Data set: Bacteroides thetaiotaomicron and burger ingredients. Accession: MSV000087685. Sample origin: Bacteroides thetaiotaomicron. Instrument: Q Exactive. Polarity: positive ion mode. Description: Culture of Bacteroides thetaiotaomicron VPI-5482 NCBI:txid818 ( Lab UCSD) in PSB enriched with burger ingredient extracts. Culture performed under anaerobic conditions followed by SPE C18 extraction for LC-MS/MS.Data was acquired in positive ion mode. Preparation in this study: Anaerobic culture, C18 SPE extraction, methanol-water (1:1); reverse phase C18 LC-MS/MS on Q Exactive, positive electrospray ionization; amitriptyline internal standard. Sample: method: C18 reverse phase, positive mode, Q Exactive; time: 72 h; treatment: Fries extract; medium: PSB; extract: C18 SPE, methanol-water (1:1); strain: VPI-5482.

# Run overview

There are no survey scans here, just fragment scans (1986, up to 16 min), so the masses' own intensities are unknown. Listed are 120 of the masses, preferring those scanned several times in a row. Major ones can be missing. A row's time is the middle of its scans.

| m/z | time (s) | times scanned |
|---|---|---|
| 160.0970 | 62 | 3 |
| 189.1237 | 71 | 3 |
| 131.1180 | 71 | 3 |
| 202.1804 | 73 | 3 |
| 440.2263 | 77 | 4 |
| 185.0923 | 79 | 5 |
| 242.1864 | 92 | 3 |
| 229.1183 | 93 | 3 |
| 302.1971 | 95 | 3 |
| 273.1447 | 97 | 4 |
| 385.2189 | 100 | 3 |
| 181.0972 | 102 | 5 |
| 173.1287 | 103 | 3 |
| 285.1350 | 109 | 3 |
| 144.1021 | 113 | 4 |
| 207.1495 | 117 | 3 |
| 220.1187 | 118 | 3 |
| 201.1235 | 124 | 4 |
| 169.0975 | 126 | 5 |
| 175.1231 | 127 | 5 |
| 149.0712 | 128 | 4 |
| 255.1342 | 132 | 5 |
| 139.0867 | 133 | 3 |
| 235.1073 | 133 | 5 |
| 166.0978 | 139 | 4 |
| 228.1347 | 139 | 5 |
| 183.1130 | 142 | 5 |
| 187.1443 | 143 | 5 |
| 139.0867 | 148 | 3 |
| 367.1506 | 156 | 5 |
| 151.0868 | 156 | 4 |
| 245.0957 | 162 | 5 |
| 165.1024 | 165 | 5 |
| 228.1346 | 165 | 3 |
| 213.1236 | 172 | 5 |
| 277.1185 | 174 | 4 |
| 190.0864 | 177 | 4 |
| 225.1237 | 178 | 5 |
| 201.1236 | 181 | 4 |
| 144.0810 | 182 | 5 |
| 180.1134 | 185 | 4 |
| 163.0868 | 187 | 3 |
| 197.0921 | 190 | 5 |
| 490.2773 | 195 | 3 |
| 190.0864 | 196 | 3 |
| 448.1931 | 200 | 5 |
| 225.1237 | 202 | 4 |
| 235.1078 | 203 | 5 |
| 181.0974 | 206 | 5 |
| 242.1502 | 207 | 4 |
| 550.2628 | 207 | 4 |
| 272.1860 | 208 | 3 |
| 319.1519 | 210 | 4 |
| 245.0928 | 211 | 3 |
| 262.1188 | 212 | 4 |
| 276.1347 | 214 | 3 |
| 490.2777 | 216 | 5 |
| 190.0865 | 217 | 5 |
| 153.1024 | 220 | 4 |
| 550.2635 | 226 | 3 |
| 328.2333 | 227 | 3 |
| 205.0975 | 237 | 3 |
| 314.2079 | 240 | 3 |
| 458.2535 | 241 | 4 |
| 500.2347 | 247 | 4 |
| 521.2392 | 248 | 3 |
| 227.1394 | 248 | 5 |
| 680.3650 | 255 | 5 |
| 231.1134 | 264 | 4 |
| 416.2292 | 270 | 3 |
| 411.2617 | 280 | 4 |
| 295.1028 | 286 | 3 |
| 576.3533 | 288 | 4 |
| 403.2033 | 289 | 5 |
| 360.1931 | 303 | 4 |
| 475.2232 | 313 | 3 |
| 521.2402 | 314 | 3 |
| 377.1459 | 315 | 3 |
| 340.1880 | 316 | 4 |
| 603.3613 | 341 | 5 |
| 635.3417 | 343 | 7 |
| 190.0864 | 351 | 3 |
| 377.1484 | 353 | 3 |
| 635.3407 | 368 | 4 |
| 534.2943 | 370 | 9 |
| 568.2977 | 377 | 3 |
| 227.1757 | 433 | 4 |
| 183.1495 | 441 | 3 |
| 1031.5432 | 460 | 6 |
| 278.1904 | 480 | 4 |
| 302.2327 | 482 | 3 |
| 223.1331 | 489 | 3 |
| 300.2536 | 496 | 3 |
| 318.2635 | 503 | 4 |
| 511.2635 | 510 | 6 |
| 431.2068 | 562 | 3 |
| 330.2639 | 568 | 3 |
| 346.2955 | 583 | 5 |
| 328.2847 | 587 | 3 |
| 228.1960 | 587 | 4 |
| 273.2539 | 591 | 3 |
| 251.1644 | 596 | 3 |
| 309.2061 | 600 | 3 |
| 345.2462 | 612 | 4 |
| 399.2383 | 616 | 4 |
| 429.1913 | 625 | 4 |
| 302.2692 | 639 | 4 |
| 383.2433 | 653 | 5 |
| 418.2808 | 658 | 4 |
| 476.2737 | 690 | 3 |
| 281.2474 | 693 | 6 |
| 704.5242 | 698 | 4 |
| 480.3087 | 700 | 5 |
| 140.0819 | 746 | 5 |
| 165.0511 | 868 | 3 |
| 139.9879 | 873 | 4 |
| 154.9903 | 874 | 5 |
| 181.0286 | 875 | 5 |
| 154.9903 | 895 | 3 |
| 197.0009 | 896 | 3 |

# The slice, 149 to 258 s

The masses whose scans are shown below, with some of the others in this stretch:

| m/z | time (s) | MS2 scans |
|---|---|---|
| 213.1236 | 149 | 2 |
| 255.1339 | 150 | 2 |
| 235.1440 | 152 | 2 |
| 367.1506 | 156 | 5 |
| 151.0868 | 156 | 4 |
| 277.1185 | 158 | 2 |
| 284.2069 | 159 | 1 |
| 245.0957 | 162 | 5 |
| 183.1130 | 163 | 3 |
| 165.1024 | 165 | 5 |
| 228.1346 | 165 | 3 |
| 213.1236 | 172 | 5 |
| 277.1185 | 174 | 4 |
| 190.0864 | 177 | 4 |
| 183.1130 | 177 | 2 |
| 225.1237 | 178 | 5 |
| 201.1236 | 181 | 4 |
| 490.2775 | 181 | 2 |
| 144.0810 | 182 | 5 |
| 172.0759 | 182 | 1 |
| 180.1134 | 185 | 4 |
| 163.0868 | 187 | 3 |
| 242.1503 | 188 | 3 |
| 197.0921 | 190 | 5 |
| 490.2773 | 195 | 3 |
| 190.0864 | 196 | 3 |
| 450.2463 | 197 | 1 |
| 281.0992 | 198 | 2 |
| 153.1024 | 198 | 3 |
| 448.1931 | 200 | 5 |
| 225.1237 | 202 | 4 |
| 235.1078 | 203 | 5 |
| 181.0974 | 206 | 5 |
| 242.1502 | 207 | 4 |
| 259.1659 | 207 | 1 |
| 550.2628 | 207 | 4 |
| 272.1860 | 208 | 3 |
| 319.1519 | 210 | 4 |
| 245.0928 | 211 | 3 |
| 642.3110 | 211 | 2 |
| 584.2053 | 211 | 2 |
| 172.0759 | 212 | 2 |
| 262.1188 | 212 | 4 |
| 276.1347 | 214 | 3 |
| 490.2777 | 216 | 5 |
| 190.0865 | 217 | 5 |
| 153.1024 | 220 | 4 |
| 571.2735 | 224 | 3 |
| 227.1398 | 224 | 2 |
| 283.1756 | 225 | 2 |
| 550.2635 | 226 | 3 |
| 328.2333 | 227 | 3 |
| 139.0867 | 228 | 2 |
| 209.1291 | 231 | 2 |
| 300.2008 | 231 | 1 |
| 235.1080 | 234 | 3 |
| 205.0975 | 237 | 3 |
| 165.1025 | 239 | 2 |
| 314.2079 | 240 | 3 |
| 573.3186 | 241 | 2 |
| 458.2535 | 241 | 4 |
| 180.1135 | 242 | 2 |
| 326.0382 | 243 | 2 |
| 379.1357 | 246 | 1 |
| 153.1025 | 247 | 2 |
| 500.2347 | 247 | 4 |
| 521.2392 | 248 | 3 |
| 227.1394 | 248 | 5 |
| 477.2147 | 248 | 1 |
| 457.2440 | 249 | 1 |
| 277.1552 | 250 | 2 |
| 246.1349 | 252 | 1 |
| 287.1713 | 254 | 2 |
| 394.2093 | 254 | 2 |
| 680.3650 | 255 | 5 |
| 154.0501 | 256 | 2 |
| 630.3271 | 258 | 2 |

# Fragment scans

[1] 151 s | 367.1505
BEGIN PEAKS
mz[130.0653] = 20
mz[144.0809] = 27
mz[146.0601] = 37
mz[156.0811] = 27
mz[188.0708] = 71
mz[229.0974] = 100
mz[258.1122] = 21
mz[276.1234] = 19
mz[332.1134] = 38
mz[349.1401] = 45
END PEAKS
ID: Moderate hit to 1-beta-D-Glucopyranosyl-L-tryptophan, NC(Cc1cn(C2OC(CO)C(O)C(O)C2O)c2ccccc12)C(=O)O; C17H22N2O7 as [M+H]+. The formula is firmer than the structure.
Fragment ions:
- 130.0653 C9H8N+
- 144.0809 C10H10N+
- 146.0601 C9H8NO+
- 156.0811 C11H10N+
- 188.0708 C11H10NO2+
- 229.0974 C13H13N2O2+
- 258.1122 C15H16NO3+
- 276.1234 C15H18NO4+
- 332.1134 C17H18NO6+

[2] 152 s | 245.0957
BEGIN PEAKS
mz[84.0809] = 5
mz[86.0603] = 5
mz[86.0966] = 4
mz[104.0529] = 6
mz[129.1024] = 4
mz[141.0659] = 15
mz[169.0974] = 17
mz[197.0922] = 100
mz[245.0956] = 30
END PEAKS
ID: Ion C10H17N2O3S+, likely [M+H]+ of C10H16N2O3S; structure open.
Chance of each structure for C10H16N2O3S [M+H]+:
- CSCCC1NC(=O)C2CC(O)CN2C1=O (0.43)
- CSCCC1N=C(O)C2CCC(O)N2C1=O (in silico) (0.06)
- CSCCC1NC(=O)C2C(O)CCN2C1=O (in silico) (0.03)
- other (0.48)
Fragment ions:
- 84.0809 C5H10N+
- 86.0603 C4H8NO+
- 86.0966 C5H12N+
- 104.0529 C4H10NS+
- 129.1024 C6H13N2O+
- 141.0659 C6H9N2O2+
- 169.0974 C8H13N2O2+
- 197.0922 C9H13N2O3+
- 245.0956 C10H17N2O3S+ precursor

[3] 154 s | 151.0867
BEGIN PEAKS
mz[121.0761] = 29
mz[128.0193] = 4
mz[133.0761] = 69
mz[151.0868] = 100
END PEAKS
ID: Composition C8H11N2O+; not identified further.
Chance of each structure:
- Cc1nccnc1C=CCO as [M+H]+ (in silico) (0.11)
- 2-[5-(2-hydroxyethyl)pyrazin-2-yl]ethanol, OCCc1cnc(CCO)cn1 as [M+H-H2O]+ (0.07)
- 3-(4-methylpyrimidin-2-yl)prop-2-en-1-ol, Cc1ccnc(C=CCO)n1 as [M+H]+ (0.04)
- other (0.78)
Fragment ions:
- 121.0761 C7H9N2+
- 133.0761 C8H9N2+
- 151.0868 C8H11N2O+ precursor

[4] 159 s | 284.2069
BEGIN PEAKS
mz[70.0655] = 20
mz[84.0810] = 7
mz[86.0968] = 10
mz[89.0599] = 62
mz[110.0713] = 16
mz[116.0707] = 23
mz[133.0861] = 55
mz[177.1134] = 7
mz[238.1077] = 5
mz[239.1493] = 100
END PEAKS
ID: Composition C12H30NO6+; not identified further.
Fragment ions:
- 89.0599 C4H9O2+
- 133.0861 C6H13O3+
- 239.1493 C10H23O6+

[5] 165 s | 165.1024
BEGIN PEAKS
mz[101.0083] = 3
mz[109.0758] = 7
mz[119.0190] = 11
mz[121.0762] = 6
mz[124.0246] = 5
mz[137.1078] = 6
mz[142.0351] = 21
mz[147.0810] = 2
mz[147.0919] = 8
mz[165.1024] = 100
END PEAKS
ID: Ion formula probably C9H13N2O+.

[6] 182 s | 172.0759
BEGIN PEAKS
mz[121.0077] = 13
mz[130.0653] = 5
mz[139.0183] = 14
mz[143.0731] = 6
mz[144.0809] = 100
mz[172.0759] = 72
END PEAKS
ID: Composition C11H10NO+; not identified further.
Fragment ions:
- 130.0653 C9H8N+
- 144.0809 C10H10N+
- 172.0759 C11H10NO+ precursor

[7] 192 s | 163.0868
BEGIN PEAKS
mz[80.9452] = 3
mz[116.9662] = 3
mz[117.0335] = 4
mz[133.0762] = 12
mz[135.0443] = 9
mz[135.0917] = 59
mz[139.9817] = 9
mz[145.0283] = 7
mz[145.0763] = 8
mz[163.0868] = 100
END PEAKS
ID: Composition C9H11N2O+; not identified further.
Fragment ions:
- 117.0335 C8H5O+
- 133.0762 C8H9N2+
- 135.0917 C8H11N2+
- 145.0763 C9H9N2+
- 163.0868 C9H11N2O+ precursor

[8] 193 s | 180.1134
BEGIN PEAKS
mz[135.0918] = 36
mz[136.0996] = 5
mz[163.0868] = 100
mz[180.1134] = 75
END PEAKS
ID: Composition C9H14N3O+; not identified further.
Fragment ions:
- 135.0918 C8H11N2+
- 163.0868 C9H11N2O+
- 180.1134 C9H14N3O+ precursor

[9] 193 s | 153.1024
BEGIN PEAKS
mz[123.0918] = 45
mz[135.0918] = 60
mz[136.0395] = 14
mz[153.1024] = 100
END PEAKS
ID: Composition C8H13N2O+; not identified further.
Fragment ions:
- 123.0918 C7H11N2+
- 135.0918 C8H11N2+
- 153.1024 C8H13N2O+ precursor

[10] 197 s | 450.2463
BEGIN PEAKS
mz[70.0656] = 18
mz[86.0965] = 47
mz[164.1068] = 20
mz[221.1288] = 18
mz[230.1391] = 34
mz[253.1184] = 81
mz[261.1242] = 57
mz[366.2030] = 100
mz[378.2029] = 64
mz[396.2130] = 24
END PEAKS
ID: Probably not a sample metabolite as such: magnesium adduct ion, MgC18H39N4O5Cl+.

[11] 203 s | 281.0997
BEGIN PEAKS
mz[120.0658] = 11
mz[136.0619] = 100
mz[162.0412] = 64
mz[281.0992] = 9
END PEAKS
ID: [M+H]+ of C10H12N6O4; best candidate, uncertain: 3-hydroxy-2-(7H-purin-6-ylcarbamoylamino)butanoic acid, CC(O)C(NC(=O)Nc1ncnc2nc[nH]c12)C(=O)O.
Chance of each structure for C10H12N6O4 [M+H]+:
- 3-hydroxy-2-(7H-purin-6-ylcarbamoylamino)butanoic acid, CC(O)C(NC(=O)Nc1ncnc2nc[nH]c12)C(=O)O (0.66)
- other (0.34)
Fragment ions:
- 120.0658 C4H10NO3+
- 136.0619 C5H6N5+
- 162.0412 C6H4N5O+
- 281.0992 C10H13N6O4+ precursor

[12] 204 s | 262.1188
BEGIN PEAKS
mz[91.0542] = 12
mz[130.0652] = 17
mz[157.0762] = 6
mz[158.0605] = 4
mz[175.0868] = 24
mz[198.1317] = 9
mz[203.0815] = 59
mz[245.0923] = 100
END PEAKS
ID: Composition C13H16N3O3+; not identified further.
Fragment ions:
- 91.0542 C7H7+
- 130.0652 C9H8N+
- 157.0762 C10H9N2+
- 158.0605 C10H8NO+
- 175.0868 C10H11N2O+
- 203.0815 C11H11N2O2+
- 245.0923 C13H13N2O3+

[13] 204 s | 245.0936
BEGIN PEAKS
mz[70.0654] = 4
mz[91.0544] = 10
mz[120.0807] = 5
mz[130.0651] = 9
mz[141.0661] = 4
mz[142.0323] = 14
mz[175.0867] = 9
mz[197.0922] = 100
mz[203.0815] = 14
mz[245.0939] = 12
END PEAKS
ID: Composition C13H13N2O3+; not identified further. Possibly formed in the source.

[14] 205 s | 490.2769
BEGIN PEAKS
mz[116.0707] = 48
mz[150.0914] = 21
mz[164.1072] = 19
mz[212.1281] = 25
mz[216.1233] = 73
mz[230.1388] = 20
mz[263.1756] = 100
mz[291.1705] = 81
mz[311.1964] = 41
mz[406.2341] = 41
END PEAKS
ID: Low-mass fragments fit 164.1072 C10H14NO+, 150.0914 C9H12NO+, 116.0707 C5H10NO2+. Formula: undetermined. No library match.

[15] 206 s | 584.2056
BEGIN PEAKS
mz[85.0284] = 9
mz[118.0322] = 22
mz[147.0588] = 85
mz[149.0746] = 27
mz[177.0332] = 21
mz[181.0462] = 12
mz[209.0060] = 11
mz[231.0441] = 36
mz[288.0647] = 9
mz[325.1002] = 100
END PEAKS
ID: Ion C21H38N5O10S2+, likely [M+H]+ of C21H37N5O10S2; structure open. Class: Carboxylic acids and derivatives.
Chance of each structure for C21H37N5O10S2 [M+H]+:
- CC(C)(CO)C(O)C(=O)NCCC(=O)NCCSSCC(NC(=O)CCC(N)C(=O)O)C(=O)NCC(=O)O (in silico) (0.20)
- other (0.80)
Fragment ions:
- 85.0284 C4H5O2+
- 118.0322 C4H8NOS+
- 147.0588 C5H11N2OS+
- 149.0746 C5H13N2OS+

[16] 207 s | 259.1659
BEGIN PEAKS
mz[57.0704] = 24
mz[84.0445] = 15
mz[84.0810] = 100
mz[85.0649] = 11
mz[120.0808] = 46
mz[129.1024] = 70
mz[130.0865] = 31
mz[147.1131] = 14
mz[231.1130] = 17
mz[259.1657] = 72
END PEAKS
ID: Ion C12H23N2O4+, likely [M+H]+ of C12H22N2O4; structure open.
Fragment ions:
- 57.0704 C4H9+
- 84.0445 C4H6NO+
- 84.0810 C5H10N+
- 85.0649 C5H9O+
- 120.0808 C8H10N+
- 129.1024 C6H13N2O+
- 130.0865 C6H12NO2+
- 147.1131 C6H15N2O2+
- 259.1657 C12H23N2O4+ precursor

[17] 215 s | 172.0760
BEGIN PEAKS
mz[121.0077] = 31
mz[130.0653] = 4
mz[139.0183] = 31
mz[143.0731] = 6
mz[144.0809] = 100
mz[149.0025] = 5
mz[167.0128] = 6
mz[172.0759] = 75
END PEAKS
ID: Composition C11H10NO+; not identified further.
Fragment ions:
- 130.0653 C9H8N+
- 144.0809 C10H10N+
- 172.0759 C11H10NO+ precursor

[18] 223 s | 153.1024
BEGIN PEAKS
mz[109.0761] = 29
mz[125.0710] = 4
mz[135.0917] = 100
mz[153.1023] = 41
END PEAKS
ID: Composition C8H13N2O+; not identified further.
Fragment ions:
- 109.0761 C6H9N2+
- 125.0710 C6H9N2O+
- 135.0917 C8H11N2+
- 153.1023 C8H13N2O+ precursor

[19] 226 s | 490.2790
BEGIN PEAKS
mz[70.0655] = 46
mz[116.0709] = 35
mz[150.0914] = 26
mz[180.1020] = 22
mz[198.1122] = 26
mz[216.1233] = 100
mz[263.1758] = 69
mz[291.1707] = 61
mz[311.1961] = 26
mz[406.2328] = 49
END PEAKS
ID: Low-mass fragments fit 150.0914 C9H12NO+, 116.0709 C5H10NO2+, 70.0655 C4H8N+. Possible markers: 70.0655 (proline immonium). Formula: undetermined. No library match.

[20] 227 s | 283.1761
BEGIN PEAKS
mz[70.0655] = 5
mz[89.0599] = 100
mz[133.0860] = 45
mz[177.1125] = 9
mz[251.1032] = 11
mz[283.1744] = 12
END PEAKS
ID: [M+H]+ of C12H26O7, probably Hexaethylene glycol, OCCOCCOCCOCCOCCOCCO.
Chance of each structure for C12H26O7 [M+H]+:
- Hexaethylene glycol, OCCOCCOCCOCCOCCOCCO (0.81)
- other (0.19)
Fragment ions:
- 89.0599 C4H9O2+ from *CCOCCO
- 133.0860 C6H13O3+ from *CCOCCOCCO
- 177.1125 C8H17O4+ from *CCOCCOCCOCCO
- 283.1744 C12H27O7+ precursor

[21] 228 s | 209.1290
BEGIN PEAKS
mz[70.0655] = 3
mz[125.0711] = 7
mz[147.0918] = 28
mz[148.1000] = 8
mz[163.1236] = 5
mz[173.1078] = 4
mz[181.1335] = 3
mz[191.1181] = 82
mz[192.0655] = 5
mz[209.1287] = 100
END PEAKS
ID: Composition C11H17N2O2+; not identified further.
Fragment ions:
- 70.0655 C4H8N+
- 125.0711 C6H9N2O+
- 147.0918 C9H11N2+
- 163.1236 C10H15N2+
- 173.1078 C11H13N2+
- 181.1335 C10H17N2O+
- 191.1181 C11H15N2O+
- 209.1287 C11H17N2O2+ precursor

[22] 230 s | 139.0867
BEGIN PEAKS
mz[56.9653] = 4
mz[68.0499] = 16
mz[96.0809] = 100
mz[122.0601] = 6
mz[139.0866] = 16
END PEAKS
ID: Ion C7H11N2O+, likely [M+H]+ of C7H10N2O; structure open.
Fragment ions:
- 68.0499 C4H6N+
- 96.0809 C6H10N+
- 122.0601 C7H8NO+
- 139.0866 C7H11N2O+ precursor

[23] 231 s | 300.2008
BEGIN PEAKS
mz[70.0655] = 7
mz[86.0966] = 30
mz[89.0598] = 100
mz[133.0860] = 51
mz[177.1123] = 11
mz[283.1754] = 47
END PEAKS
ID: Composition C12H30NO7+; not identified further.
Fragment ions:
- 89.0598 C4H9O2+
- 133.0860 C6H13O3+
- 283.1754 C12H27O7+

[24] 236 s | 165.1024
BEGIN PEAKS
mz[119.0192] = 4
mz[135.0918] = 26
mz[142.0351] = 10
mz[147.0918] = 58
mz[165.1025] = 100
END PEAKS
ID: Composition C9H13N2O+; not identified further.
Fragment ions:
- 135.0918 C8H11N2+
- 147.0918 C9H11N2+
- 165.1025 C9H13N2O+ precursor

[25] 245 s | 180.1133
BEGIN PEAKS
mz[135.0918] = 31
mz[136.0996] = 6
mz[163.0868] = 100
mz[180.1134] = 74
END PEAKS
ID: Composition C9H14N3O+; not identified further.
Fragment ions:
- 135.0918 C8H11N2+
- 163.0868 C9H11N2O+
- 180.1134 C9H14N3O+ precursor

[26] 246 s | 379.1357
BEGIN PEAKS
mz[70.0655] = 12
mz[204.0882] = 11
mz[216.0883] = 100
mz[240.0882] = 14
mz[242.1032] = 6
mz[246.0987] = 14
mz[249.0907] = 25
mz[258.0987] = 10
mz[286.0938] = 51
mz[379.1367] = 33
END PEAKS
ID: Ion C15H19N6O6+, likely [M+H]+ of C15H18N6O6; structure open.
Chance of each structure for C15H18N6O6 [M+H]+:
- COC(=O)NC(C(=O)O)C(O)Cc1c(C)nc2n(C)c3nc[nH]c3c(=O)n12 (in silico) (0.22)
- other (0.78)
Fragment ions:
- 70.0655 C4H8N+
- 204.0882 C9H10N5O+
- 216.0883 C10H10N5O+
- 240.0882 C12H10N5O+
- 246.0987 C11H12N5O2+
- 286.0938 C13H12N5O3+
- 379.1367 C15H19N6O6+ precursor

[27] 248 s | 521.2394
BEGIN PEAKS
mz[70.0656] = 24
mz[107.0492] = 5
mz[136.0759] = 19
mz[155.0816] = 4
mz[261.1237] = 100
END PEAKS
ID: Composition C28H33N4O6+; not identified further.
Fragment ions:
- 70.0656 C4H8N+
- 107.0492 C7H7O+
- 136.0759 C8H10NO+
- 155.0816 C7H11N2O2+
- 261.1237 C14H17N2O3+

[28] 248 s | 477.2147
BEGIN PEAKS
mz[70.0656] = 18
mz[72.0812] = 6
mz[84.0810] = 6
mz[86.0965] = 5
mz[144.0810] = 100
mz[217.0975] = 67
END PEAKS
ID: Low-mass fragments fit 144.0810 C10H10N+, 84.0810 C5H10N+, 72.0812 C4H10N+, 70.0656 C4H8N+. Possible markers: 70.0656 (proline immonium). Formula: undetermined. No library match.

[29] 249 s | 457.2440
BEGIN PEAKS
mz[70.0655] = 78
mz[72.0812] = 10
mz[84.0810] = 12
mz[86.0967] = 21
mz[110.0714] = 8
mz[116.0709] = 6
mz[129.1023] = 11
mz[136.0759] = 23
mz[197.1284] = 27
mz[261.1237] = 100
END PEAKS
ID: Tentatively Mabetailiamide, CC(C)C1NC(=O)C2CCCN2C(=O)C(Cc2ccc(O)cc2)NC(=O)C2CCCN2C1=O or a related isomer (C24H32N4O5, [M+H]+).
Fragment ions:
- 70.0655 C4H8N+
- 72.0812 C4H10N+
- 84.0810 C5H10N+
- 86.0967 C5H12N+
- 110.0714 C5H8N3+
- 116.0709 C5H10NO2+
- 129.1023 C6H13N2O+
- 136.0759 C8H10NO+
- 197.1284 C10H17N2O2+
- 261.1237 C14H17N2O3+

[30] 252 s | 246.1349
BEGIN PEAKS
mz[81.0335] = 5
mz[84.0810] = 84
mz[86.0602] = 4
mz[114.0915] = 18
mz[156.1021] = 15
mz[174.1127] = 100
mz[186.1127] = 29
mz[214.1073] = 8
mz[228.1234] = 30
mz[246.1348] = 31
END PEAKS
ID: Ion formula probably C11H20NO5+. This spectrum alone may not be enough to confirm it.
Fragment ions:
- 81.0335 C5H5O+
- 84.0810 C5H10N+
- 86.0602 C4H8NO+
- 114.0915 C6H12NO+
- 156.1021 C8H14NO2+
- 174.1127 C8H16NO3+
- 186.1127 C9H16NO3+
- 214.1073 C10H16NO4+
- 228.1234 C11H18NO4+
- 246.1348 C11H20NO5+ precursor

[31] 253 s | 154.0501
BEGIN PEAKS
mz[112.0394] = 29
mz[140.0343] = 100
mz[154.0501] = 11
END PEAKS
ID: Ion C7H8NO3+, likely [M+H]+ of C7H7NO3; structure open.
Chance of each structure for C7H7NO3 [M+H]+:
- methyl 3-hydroxypyridine-2-carboxylate, COC(=O)c1ncccc1O (0.09)
- methyl 5-hydroxypyridine-2-carboxylate, COC(=O)c1ccc(O)cn1 (0.03)
- other (0.88)
Fragment ions:
- 112.0394 C5H6NO2+
- 140.0343 C6H6NO3+
- 154.0501 C7H8NO3+ precursor

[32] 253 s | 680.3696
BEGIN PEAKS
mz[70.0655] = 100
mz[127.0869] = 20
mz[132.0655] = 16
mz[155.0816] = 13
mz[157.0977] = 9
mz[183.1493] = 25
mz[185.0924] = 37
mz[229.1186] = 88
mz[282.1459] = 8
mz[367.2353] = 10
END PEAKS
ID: Low-mass fragments fit 157.0977 C7H13N2O2+, 155.0816 C7H11N2O2+, 132.0655 C5H10NO3+, 127.0869 C6H11N2O+, 70.0655 C4H8N+. Possible markers: 70.0655 (proline immonium). Formula: undetermined. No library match.

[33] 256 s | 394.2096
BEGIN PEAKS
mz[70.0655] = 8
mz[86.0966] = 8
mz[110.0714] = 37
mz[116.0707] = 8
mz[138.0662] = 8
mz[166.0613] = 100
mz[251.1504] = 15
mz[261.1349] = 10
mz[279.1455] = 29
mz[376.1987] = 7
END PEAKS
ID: Ion C18H28N5O5+, likely [M+H]+ of C18H27N5O5; structure open.
Chance of each structure for C18H27N5O5 [M+H]+:
- CC(C)CC(NC(=O)C(Cc1cnc[nH]1)NC=O)C(=O)N1CCCC1C(=O)O (in silico) (0.07)
- CCC(C)C(NC=O)C(=O)NC(Cc1cnc[nH]1)C(=O)N1CCCC1C(=O)O (in silico) (0.03)
- other (0.90)
Fragment ions:
- 70.0655 C4H8N+
- 86.0966 C5H12N+
- 110.0714 C5H8N3+
- 116.0707 C5H10NO2+
- 138.0662 C6H8N3O+
- 166.0613 C7H8N3O2+
- 251.1504 C12H19N4O2+
- 261.1349 C13H17N4O2+
- 279.1455 C13H19N4O3+
- 376.1987 C18H26N5O4+

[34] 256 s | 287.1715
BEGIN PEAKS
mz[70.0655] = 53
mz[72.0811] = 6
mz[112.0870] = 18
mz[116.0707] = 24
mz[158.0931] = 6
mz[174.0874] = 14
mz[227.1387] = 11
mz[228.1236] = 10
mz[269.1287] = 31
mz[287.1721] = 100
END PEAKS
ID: Ion C12H23N4O4+, likely [M+H]+ of C12H22N4O4; structure open. Class: Carboxylic acids and derivatives.
Fragment ions:
- 70.0655 C4H8N+
- 72.0811 C4H10N+
- 112.0870 C5H10N3+
- 116.0707 C5H10NO2+
- 158.0931 C6H12N3O2+
- 174.0874 C6H12N3O3+
- 227.1387 C11H19N2O3+
- 228.1236 C11H18NO4+
- 287.1721 C12H23N4O4+ precursor

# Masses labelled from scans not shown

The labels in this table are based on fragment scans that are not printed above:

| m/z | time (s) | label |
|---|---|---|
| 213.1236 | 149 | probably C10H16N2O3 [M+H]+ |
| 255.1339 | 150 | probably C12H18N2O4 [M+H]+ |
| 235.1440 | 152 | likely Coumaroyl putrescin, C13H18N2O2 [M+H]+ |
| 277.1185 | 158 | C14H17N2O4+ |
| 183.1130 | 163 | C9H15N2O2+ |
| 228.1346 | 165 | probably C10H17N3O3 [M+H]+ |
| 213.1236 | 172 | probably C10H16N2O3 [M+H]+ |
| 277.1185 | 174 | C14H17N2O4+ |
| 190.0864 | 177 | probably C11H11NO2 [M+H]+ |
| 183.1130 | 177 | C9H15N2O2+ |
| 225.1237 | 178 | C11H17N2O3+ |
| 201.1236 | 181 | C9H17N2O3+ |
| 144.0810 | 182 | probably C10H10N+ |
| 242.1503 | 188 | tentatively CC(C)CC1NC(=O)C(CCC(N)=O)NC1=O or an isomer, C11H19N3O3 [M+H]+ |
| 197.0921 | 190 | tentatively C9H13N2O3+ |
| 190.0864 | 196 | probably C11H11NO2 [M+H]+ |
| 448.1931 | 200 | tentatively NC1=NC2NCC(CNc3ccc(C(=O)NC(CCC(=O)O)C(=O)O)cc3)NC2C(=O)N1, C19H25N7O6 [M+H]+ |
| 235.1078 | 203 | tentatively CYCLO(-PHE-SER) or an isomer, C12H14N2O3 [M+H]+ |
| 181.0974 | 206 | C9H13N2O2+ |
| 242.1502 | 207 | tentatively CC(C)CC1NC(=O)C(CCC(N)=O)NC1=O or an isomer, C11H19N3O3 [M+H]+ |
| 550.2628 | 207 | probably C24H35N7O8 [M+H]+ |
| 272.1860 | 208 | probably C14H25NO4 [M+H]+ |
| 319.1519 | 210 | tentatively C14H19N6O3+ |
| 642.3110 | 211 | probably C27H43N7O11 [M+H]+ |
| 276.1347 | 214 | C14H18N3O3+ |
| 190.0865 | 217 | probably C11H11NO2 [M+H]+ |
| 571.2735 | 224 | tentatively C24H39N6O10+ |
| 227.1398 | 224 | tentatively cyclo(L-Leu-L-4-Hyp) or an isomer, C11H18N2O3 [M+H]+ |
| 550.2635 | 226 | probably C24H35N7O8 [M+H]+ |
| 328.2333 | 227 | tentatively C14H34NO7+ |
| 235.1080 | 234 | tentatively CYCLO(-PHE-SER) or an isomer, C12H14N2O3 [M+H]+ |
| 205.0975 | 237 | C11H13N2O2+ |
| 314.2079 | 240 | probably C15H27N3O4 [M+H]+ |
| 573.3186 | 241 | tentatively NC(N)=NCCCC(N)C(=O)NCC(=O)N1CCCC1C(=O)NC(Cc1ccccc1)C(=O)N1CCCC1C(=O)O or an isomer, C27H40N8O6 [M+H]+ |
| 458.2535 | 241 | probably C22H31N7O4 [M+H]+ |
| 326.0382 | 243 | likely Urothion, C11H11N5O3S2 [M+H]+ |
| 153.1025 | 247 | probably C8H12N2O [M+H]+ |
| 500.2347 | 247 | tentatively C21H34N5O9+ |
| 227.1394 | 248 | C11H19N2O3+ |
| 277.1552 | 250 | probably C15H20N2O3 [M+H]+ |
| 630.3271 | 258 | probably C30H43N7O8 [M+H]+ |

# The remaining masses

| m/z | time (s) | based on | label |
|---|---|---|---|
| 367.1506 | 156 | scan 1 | tentatively 1-beta-D-Glucopyranosyl-L-tryptophan or an isomer, C17H22N2O7 [M+H]+ |
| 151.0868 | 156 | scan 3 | C8H11N2O+ |
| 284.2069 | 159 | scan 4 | C12H30NO6+ |
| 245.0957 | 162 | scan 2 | probably C10H16N2O3S [M+H]+ |
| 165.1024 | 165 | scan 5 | tentatively C9H13N2O+ |
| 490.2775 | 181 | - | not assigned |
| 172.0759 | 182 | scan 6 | C11H10NO+ |
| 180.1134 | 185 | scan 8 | C9H14N3O+ |
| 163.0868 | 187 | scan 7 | C9H11N2O+ |
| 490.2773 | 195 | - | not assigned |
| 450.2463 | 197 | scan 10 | probably a magnesium adduct ion |
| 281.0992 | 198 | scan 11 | tentatively 3-hydroxy-2-(7H-purin-6-ylcarbamoylamino)butanoic acid, C10H12N6O4 [M+H]+ |
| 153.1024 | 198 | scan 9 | C8H13N2O+ |
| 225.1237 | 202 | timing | probably [M+H-NH3]+ of the molecule that gives 242.1502 (tentatively CC(C)CC1NC(=O)C(CCC(N)=O)NC1=O or an isomer) |
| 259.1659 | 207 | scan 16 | probably C12H22N2O4 [M+H]+ |
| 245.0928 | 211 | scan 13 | probably C13H13N2O3+ |
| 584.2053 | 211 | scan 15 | probably C21H37N5O10S2 [M+H]+ |
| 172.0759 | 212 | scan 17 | C11H10NO+ |
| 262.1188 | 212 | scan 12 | C13H16N3O3+ |
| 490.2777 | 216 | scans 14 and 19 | not assigned |
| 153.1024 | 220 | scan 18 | C8H13N2O+ |
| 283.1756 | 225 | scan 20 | likely Hexaethylene glycol, C12H26O7 [M+H]+, usually a lab contaminant |
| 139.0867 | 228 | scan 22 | probably C7H10N2O [M+H]+ |
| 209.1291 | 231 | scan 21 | C11H17N2O2+ |
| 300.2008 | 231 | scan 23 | C12H30NO7+ |
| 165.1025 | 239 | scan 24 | C9H13N2O+ |
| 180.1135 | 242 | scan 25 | C9H14N3O+ |
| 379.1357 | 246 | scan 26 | probably C15H18N6O6 [M+H]+ |
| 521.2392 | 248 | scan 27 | C28H33N4O6+ |
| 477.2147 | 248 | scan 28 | not assigned |
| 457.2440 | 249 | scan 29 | tentatively Mabetailiamide or an isomer, C24H32N4O5 [M+H]+ |
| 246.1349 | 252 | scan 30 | tentatively C11H20NO5+ |
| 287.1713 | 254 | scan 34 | probably C12H22N4O4 [M+H]+ |
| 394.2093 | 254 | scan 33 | probably C18H27N5O5 [M+H]+ |
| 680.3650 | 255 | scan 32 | not assigned |
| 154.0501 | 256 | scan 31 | probably C7H7NO3 [M+H]+ |

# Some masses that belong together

- At 207 s, 2 masses probably come from one molecule, tentatively CC(C)CC1NC(=O)C(CCC(N)=O)NC1=O or an isomer (C11H19N3O3): 242.1502 [M+H]+ and 225.1237 [M+H-NH3]+.